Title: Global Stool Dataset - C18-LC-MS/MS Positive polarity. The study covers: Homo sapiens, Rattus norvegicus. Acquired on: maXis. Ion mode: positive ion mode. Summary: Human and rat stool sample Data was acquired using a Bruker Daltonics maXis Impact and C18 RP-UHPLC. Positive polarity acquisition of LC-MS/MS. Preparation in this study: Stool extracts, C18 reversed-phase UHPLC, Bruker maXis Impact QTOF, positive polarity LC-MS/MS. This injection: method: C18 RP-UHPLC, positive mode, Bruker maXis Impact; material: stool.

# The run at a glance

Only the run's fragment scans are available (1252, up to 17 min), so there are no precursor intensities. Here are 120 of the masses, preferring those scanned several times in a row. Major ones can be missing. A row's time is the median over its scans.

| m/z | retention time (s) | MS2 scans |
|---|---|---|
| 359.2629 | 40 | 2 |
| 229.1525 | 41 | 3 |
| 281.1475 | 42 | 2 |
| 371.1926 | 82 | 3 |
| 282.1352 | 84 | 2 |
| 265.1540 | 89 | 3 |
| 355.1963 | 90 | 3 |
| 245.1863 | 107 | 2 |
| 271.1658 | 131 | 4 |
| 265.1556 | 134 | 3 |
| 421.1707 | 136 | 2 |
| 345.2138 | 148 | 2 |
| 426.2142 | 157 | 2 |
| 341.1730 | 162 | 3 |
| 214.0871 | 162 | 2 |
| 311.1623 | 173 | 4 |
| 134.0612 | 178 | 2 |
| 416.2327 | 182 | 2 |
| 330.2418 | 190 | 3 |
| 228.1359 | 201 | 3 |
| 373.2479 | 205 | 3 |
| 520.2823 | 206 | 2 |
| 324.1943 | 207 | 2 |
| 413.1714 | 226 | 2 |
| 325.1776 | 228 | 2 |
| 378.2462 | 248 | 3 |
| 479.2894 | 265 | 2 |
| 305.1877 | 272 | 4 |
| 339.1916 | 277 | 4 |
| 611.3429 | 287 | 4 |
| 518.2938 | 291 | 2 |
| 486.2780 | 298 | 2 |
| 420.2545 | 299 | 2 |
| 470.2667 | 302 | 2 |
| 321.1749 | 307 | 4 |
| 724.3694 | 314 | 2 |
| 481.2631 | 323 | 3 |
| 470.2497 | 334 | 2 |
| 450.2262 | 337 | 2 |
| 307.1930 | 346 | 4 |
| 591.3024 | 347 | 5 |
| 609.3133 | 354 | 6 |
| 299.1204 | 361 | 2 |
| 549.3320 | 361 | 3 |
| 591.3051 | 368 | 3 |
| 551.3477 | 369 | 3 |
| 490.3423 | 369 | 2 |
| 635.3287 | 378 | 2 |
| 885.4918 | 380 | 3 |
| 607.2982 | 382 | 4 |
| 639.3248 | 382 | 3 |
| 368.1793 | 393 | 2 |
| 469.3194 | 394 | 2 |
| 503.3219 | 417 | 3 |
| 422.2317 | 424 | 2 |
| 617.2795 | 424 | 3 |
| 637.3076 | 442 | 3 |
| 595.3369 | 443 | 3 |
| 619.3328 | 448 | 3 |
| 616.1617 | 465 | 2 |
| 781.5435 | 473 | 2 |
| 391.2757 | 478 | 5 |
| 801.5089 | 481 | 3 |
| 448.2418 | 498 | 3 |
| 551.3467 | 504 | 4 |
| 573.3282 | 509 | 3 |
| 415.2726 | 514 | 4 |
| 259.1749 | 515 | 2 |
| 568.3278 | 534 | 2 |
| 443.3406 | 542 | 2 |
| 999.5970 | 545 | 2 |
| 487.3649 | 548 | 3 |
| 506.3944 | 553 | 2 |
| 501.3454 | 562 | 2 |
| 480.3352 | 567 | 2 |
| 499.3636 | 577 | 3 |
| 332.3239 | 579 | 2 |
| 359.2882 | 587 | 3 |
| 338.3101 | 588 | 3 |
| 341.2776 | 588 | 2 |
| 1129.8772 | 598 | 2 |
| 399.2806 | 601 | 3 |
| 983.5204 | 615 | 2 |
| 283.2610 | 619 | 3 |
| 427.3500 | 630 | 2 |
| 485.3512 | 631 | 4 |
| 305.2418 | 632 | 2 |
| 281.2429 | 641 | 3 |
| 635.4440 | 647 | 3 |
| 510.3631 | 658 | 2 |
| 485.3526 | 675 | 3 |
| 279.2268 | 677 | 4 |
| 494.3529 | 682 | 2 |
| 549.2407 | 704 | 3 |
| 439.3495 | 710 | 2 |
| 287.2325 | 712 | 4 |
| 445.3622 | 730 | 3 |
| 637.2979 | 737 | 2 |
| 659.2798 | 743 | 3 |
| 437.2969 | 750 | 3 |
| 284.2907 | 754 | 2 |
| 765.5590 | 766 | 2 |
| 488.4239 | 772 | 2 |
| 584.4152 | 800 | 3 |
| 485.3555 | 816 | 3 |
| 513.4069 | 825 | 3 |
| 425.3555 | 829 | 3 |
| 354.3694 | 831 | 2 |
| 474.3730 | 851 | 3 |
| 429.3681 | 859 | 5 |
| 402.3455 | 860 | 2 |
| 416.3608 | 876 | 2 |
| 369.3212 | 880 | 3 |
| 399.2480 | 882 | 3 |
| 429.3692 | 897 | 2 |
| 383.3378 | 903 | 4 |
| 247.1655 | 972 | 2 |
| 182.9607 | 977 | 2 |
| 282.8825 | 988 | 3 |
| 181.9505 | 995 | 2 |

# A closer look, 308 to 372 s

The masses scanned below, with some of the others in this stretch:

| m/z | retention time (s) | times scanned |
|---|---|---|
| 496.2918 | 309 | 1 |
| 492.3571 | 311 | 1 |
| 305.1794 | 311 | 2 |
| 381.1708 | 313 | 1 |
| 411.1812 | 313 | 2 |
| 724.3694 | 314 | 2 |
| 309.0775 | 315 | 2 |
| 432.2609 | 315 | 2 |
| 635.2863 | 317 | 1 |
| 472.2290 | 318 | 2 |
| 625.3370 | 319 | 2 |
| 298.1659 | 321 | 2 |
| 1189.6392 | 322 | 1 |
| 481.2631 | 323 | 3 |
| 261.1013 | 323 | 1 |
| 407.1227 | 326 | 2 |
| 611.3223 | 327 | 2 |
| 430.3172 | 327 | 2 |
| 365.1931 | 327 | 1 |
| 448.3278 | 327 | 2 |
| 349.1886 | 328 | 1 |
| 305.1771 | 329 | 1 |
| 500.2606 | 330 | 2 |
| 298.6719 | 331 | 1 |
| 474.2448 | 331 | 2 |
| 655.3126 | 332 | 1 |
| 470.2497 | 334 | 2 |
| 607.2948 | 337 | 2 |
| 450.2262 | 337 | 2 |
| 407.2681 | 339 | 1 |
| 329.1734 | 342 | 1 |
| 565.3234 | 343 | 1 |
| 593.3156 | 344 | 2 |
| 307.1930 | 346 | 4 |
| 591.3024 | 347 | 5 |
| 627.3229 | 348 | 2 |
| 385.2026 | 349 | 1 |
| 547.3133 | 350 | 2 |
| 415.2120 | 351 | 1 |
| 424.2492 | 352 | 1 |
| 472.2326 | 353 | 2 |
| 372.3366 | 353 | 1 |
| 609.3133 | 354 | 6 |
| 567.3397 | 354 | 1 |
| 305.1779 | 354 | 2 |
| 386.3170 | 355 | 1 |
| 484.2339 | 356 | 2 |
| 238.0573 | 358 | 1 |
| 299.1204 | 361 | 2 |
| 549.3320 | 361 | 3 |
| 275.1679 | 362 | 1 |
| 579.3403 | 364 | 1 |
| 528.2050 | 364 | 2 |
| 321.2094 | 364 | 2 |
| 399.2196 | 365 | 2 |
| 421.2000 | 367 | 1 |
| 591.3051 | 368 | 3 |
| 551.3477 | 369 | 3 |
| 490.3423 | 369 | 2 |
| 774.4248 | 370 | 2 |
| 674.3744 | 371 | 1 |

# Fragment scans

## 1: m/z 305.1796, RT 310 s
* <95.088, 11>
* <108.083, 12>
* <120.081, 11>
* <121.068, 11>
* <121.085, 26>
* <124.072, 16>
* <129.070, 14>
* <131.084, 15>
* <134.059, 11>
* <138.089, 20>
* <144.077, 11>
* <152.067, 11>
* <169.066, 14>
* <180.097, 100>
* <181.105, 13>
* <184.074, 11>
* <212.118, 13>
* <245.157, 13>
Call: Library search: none. Formula: undetermined. Mass differences fit C2H4O2 to 245.157. By mass alone: 129.070 C10H9+, 120.081 C8H10N+.

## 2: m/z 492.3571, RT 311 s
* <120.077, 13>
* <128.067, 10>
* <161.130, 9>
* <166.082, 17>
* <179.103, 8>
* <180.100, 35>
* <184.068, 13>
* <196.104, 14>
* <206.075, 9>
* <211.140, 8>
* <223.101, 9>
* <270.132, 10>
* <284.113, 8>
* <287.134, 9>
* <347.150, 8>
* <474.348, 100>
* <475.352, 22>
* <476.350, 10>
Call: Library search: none. Formula: undetermined. Mass differences fit H2O to 474.348.

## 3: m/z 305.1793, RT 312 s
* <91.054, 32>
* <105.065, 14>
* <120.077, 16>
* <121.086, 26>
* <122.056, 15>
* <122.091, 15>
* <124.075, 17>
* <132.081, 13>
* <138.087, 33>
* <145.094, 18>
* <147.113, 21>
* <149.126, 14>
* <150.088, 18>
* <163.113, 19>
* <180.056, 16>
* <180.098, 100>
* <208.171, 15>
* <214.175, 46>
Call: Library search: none. Formula: undetermined. By mass alone: 132.081 C9H10N+, 121.086 C5H13O3+.

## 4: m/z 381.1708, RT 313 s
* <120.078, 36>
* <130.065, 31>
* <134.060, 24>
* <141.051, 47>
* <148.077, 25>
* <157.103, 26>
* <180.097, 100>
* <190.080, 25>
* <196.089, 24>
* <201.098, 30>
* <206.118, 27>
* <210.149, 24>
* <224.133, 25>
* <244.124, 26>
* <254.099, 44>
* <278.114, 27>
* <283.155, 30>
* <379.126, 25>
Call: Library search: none. Formula: undetermined. By mass alone: 130.065 C9H8N+. Commonly read as 130.065 (indole methylene), though other structures fit.

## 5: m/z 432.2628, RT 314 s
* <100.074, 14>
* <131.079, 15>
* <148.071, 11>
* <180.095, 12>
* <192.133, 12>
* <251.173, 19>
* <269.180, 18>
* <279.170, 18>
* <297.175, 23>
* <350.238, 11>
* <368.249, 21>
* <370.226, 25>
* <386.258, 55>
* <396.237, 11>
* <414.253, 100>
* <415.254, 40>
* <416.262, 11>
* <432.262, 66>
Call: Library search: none. Formula: undetermined. Mass differences fit H2O to 414.253, CH2O2 to 386.258, CH2O2 + H2O to 368.249.

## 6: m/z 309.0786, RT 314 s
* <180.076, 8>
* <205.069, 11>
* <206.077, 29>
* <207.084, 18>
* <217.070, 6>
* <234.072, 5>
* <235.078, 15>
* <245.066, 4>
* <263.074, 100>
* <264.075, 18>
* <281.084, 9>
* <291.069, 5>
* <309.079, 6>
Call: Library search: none. Formula: undetermined. Mass differences fit CH2O2 to 263.074, C2H2O3 to 235.078.

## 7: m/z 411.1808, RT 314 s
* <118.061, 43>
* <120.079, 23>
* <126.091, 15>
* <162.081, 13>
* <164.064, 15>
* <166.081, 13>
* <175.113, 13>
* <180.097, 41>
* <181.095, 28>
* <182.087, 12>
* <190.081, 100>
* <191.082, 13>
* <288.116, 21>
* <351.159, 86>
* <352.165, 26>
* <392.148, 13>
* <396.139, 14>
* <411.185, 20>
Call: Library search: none. Formula: undetermined. Mass differences fit C2H4O2 to 351.159.

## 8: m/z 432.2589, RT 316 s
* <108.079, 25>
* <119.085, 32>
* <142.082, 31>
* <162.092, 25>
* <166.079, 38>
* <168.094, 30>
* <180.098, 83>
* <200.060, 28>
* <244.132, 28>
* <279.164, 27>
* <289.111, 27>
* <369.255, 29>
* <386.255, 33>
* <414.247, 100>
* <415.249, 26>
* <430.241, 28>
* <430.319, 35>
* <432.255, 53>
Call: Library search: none. Formula: undetermined. Mass differences fit H2O to 414.247, CH2O2 to 386.255. By mass alone: 119.085 C9H11+.

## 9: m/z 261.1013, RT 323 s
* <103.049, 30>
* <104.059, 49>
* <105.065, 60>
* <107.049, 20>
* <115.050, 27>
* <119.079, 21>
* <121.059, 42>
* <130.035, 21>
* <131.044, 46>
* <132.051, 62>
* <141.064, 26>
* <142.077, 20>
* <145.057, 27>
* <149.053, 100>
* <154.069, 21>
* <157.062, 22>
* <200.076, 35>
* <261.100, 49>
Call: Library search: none. Formula: undetermined. By mass alone: 105.065 C3H9N2O2+, 103.049 C3H7N2O2+.

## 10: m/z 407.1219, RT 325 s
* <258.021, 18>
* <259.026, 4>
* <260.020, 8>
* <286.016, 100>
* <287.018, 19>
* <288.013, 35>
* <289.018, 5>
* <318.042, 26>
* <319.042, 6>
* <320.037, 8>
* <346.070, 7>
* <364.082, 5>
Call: Best ion formula, uncertain: C14H23N4O8S+.

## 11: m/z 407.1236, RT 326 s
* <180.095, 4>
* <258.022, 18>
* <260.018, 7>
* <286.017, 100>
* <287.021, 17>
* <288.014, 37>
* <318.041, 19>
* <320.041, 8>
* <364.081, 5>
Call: Best ion formula, uncertain: C14H23N4O8S+. Some main peaks are unassigned, so the spectrum may be mixed.

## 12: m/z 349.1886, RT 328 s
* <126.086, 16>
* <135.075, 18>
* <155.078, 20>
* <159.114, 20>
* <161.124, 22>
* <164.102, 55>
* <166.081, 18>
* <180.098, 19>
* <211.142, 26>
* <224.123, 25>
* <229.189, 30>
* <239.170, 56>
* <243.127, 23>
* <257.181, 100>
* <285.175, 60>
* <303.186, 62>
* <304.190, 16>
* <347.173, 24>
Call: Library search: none. Formula candidates: C14H29N4O4S+, score 0.13.

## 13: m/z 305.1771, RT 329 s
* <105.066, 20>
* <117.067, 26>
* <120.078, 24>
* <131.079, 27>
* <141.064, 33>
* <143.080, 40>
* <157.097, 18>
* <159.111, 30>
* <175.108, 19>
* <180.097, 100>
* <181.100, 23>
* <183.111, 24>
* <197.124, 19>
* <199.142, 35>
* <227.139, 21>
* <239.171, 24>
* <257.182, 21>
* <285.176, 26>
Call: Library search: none. Formula: undetermined.

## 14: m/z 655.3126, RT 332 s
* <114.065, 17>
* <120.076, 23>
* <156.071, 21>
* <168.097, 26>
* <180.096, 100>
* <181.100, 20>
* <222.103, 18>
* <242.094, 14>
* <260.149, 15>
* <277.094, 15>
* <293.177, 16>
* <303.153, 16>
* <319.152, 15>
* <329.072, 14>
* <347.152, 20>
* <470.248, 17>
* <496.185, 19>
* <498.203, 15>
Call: Best ion formula, uncertain: C37H43N4O7+.
Peaks: 470.248 C34H32NO+ | 303.153 C13H23N2O6+ | 260.149 C12H22NO5+ | 222.103 C14H12N3+ | 180.096 C5H14N3O4+ | 168.097 C4H14N3O4+ | 120.076 C3H10N3O2+ | 114.065 C4H8N3O+

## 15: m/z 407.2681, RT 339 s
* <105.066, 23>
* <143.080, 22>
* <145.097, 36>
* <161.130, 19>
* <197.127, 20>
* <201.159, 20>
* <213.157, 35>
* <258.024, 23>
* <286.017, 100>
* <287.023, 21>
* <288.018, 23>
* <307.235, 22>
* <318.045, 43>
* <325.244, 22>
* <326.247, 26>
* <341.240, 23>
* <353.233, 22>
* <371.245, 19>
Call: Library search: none. Formula: undetermined. Mass differences fit 2 H2O to 371.245.

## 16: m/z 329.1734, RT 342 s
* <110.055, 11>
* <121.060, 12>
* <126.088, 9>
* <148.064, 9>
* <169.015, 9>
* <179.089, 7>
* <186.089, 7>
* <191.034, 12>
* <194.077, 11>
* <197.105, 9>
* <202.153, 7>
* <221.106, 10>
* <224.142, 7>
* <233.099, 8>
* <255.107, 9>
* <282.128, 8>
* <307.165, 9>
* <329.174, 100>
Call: Best ion formula, uncertain: C20H25O4+. A better scan would help confirm this.

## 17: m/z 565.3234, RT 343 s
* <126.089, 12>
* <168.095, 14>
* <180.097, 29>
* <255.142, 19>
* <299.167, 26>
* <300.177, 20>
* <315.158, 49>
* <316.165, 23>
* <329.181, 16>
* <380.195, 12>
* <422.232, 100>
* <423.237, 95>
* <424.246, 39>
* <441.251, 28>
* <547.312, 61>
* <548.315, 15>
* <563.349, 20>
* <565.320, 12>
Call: Best ion formula, uncertain: C31H46N2NaO6+. This ion alone may not settle the call.
Peaks: 565.320 precursor | 547.312 C31H44N2NaO5+ | 441.251 C29H33N2O2+ | 329.181 C17H26N2NaO3+ | 316.165 C20H23NNaO+ | 300.177 C13H27NNaO5+ | 126.089 C5H13NNaO+

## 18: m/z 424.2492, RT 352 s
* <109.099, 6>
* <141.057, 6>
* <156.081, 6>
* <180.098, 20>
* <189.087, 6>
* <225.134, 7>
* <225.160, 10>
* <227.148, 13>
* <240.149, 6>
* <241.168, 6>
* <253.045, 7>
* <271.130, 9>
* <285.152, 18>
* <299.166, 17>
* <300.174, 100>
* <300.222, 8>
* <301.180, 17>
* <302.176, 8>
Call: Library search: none. Formula: undetermined. By mass alone: 156.081 C11H10N+.

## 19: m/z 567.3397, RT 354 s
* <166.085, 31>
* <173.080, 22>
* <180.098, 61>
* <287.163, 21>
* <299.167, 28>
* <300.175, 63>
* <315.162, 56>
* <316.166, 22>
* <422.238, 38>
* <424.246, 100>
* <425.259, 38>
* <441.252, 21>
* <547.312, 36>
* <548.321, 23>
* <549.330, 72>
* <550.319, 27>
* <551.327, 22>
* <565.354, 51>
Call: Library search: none. Formula candidates: C33H47N2O6+, score 0.15. Mass differences fit H2O to 549.330.

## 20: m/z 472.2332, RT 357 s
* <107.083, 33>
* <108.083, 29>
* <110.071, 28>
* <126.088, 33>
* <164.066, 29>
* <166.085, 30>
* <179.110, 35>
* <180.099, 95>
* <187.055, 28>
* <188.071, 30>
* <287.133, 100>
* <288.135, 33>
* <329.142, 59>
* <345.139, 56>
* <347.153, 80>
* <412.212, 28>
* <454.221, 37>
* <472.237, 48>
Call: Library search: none. Formula: undetermined. Mass differences fit H2O to 454.221, C2H4O2 to 412.212.

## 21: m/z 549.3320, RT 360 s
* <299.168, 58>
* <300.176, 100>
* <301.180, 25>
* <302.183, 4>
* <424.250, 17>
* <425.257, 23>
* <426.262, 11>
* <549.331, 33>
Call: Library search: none. Formula candidates: C33H45N2O5+, score 0.11.

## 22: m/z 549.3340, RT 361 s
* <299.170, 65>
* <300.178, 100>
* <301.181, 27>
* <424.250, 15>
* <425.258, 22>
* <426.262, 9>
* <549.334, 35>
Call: Best ion formula, uncertain: C32H43N4O4+. What was isolated is the M+2 isotope of that ion.

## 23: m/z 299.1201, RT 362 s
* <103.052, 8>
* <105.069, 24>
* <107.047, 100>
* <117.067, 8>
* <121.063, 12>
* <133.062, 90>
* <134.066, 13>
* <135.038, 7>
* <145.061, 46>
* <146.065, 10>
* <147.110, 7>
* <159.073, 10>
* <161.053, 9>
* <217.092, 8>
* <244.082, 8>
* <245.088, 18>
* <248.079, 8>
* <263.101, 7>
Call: Best ion formula, uncertain: C20H20K+. This ion alone may not settle the call. Some main peaks are unassigned, so the spectrum may be mixed.

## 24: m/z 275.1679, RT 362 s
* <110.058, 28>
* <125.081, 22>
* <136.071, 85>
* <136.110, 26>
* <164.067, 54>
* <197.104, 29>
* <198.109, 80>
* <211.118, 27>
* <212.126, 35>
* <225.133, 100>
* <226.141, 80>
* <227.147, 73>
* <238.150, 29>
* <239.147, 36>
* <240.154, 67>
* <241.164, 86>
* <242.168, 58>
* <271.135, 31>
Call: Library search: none. Formula: undetermined. Mass differences fit 2 H2O to 239.147.

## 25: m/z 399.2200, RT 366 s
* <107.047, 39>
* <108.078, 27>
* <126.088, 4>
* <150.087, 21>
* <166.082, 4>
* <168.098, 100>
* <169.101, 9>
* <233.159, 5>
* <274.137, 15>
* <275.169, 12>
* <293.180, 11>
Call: Best ion formula, uncertain: C21H35O5S+. This ion alone may not settle the call.

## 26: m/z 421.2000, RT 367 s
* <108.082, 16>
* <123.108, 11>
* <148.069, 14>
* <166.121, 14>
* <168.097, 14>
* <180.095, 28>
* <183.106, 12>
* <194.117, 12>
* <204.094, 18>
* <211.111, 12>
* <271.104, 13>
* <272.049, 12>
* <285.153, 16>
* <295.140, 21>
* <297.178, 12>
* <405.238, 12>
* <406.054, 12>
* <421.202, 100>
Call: Best ion formula, uncertain: C21H34NaO5S+. This ion alone may not settle the call.

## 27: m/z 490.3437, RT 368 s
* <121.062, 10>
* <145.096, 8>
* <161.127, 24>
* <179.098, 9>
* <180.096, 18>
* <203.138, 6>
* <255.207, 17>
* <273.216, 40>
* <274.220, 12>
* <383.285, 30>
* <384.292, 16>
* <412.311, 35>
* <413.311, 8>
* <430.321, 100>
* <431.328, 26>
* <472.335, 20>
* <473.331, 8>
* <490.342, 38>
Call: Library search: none. Formula: undetermined. Mass differences fit H2O to 472.335, C2H4O2 to 430.321. By mass alone: 145.096 C6H13N2O2+.

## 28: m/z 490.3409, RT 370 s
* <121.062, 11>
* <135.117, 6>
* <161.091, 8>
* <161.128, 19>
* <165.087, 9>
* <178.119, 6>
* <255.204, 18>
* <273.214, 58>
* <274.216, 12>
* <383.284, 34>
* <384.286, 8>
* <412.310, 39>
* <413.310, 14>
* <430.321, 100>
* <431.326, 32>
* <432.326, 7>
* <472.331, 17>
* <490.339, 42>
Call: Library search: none. Formula: undetermined. Mass differences fit H2O to 472.331, C2H4O2 to 430.321. By mass alone: 135.117 C10H15+.

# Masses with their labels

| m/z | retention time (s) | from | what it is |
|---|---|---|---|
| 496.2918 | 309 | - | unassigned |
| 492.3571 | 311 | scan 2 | unassigned |
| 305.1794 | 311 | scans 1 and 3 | unassigned |
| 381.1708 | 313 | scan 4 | unassigned |
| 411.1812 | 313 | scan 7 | unassigned |
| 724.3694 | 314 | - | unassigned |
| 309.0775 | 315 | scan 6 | unassigned |
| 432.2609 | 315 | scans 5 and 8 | unassigned |
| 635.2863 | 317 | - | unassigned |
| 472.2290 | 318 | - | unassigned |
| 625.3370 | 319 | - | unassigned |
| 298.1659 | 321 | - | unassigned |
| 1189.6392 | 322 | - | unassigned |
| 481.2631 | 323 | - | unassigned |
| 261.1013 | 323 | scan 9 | unassigned |
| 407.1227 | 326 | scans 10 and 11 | tentatively C14H23N4O8S+ |
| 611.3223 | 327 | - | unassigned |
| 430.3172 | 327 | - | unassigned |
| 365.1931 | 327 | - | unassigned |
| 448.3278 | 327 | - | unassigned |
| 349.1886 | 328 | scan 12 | unassigned |
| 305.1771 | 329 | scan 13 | unassigned |
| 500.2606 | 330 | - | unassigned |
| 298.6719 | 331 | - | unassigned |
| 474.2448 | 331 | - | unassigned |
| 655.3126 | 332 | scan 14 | tentatively C37H43N4O7+ |
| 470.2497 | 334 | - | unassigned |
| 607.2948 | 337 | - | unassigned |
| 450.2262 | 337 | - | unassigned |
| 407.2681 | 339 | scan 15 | unassigned |
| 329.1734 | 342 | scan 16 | tentatively C20H25O4+ |
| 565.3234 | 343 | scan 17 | tentatively C31H46N2NaO6+ |
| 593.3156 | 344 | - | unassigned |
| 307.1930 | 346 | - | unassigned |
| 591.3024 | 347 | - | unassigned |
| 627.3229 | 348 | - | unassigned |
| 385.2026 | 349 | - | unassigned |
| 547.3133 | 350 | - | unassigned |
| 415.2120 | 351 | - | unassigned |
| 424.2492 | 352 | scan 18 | unassigned |
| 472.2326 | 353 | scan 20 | unassigned |
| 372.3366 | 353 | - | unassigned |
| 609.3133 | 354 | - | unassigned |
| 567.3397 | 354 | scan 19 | unassigned |
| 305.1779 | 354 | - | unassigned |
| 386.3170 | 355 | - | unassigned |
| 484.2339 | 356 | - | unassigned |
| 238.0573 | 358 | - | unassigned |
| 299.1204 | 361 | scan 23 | tentatively C20H20K+ (the spectrum may be mixed) |
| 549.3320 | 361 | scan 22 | perhaps an isotope peak of C32H43N4O4+ |
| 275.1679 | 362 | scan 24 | unassigned |
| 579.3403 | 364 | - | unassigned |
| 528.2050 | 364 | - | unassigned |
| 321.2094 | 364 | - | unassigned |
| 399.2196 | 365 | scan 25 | tentatively C21H35O5S+ |
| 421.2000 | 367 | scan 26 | tentatively C21H34NaO5S+ |
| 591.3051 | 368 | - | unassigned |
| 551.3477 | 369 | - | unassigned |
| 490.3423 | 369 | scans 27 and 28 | unassigned |
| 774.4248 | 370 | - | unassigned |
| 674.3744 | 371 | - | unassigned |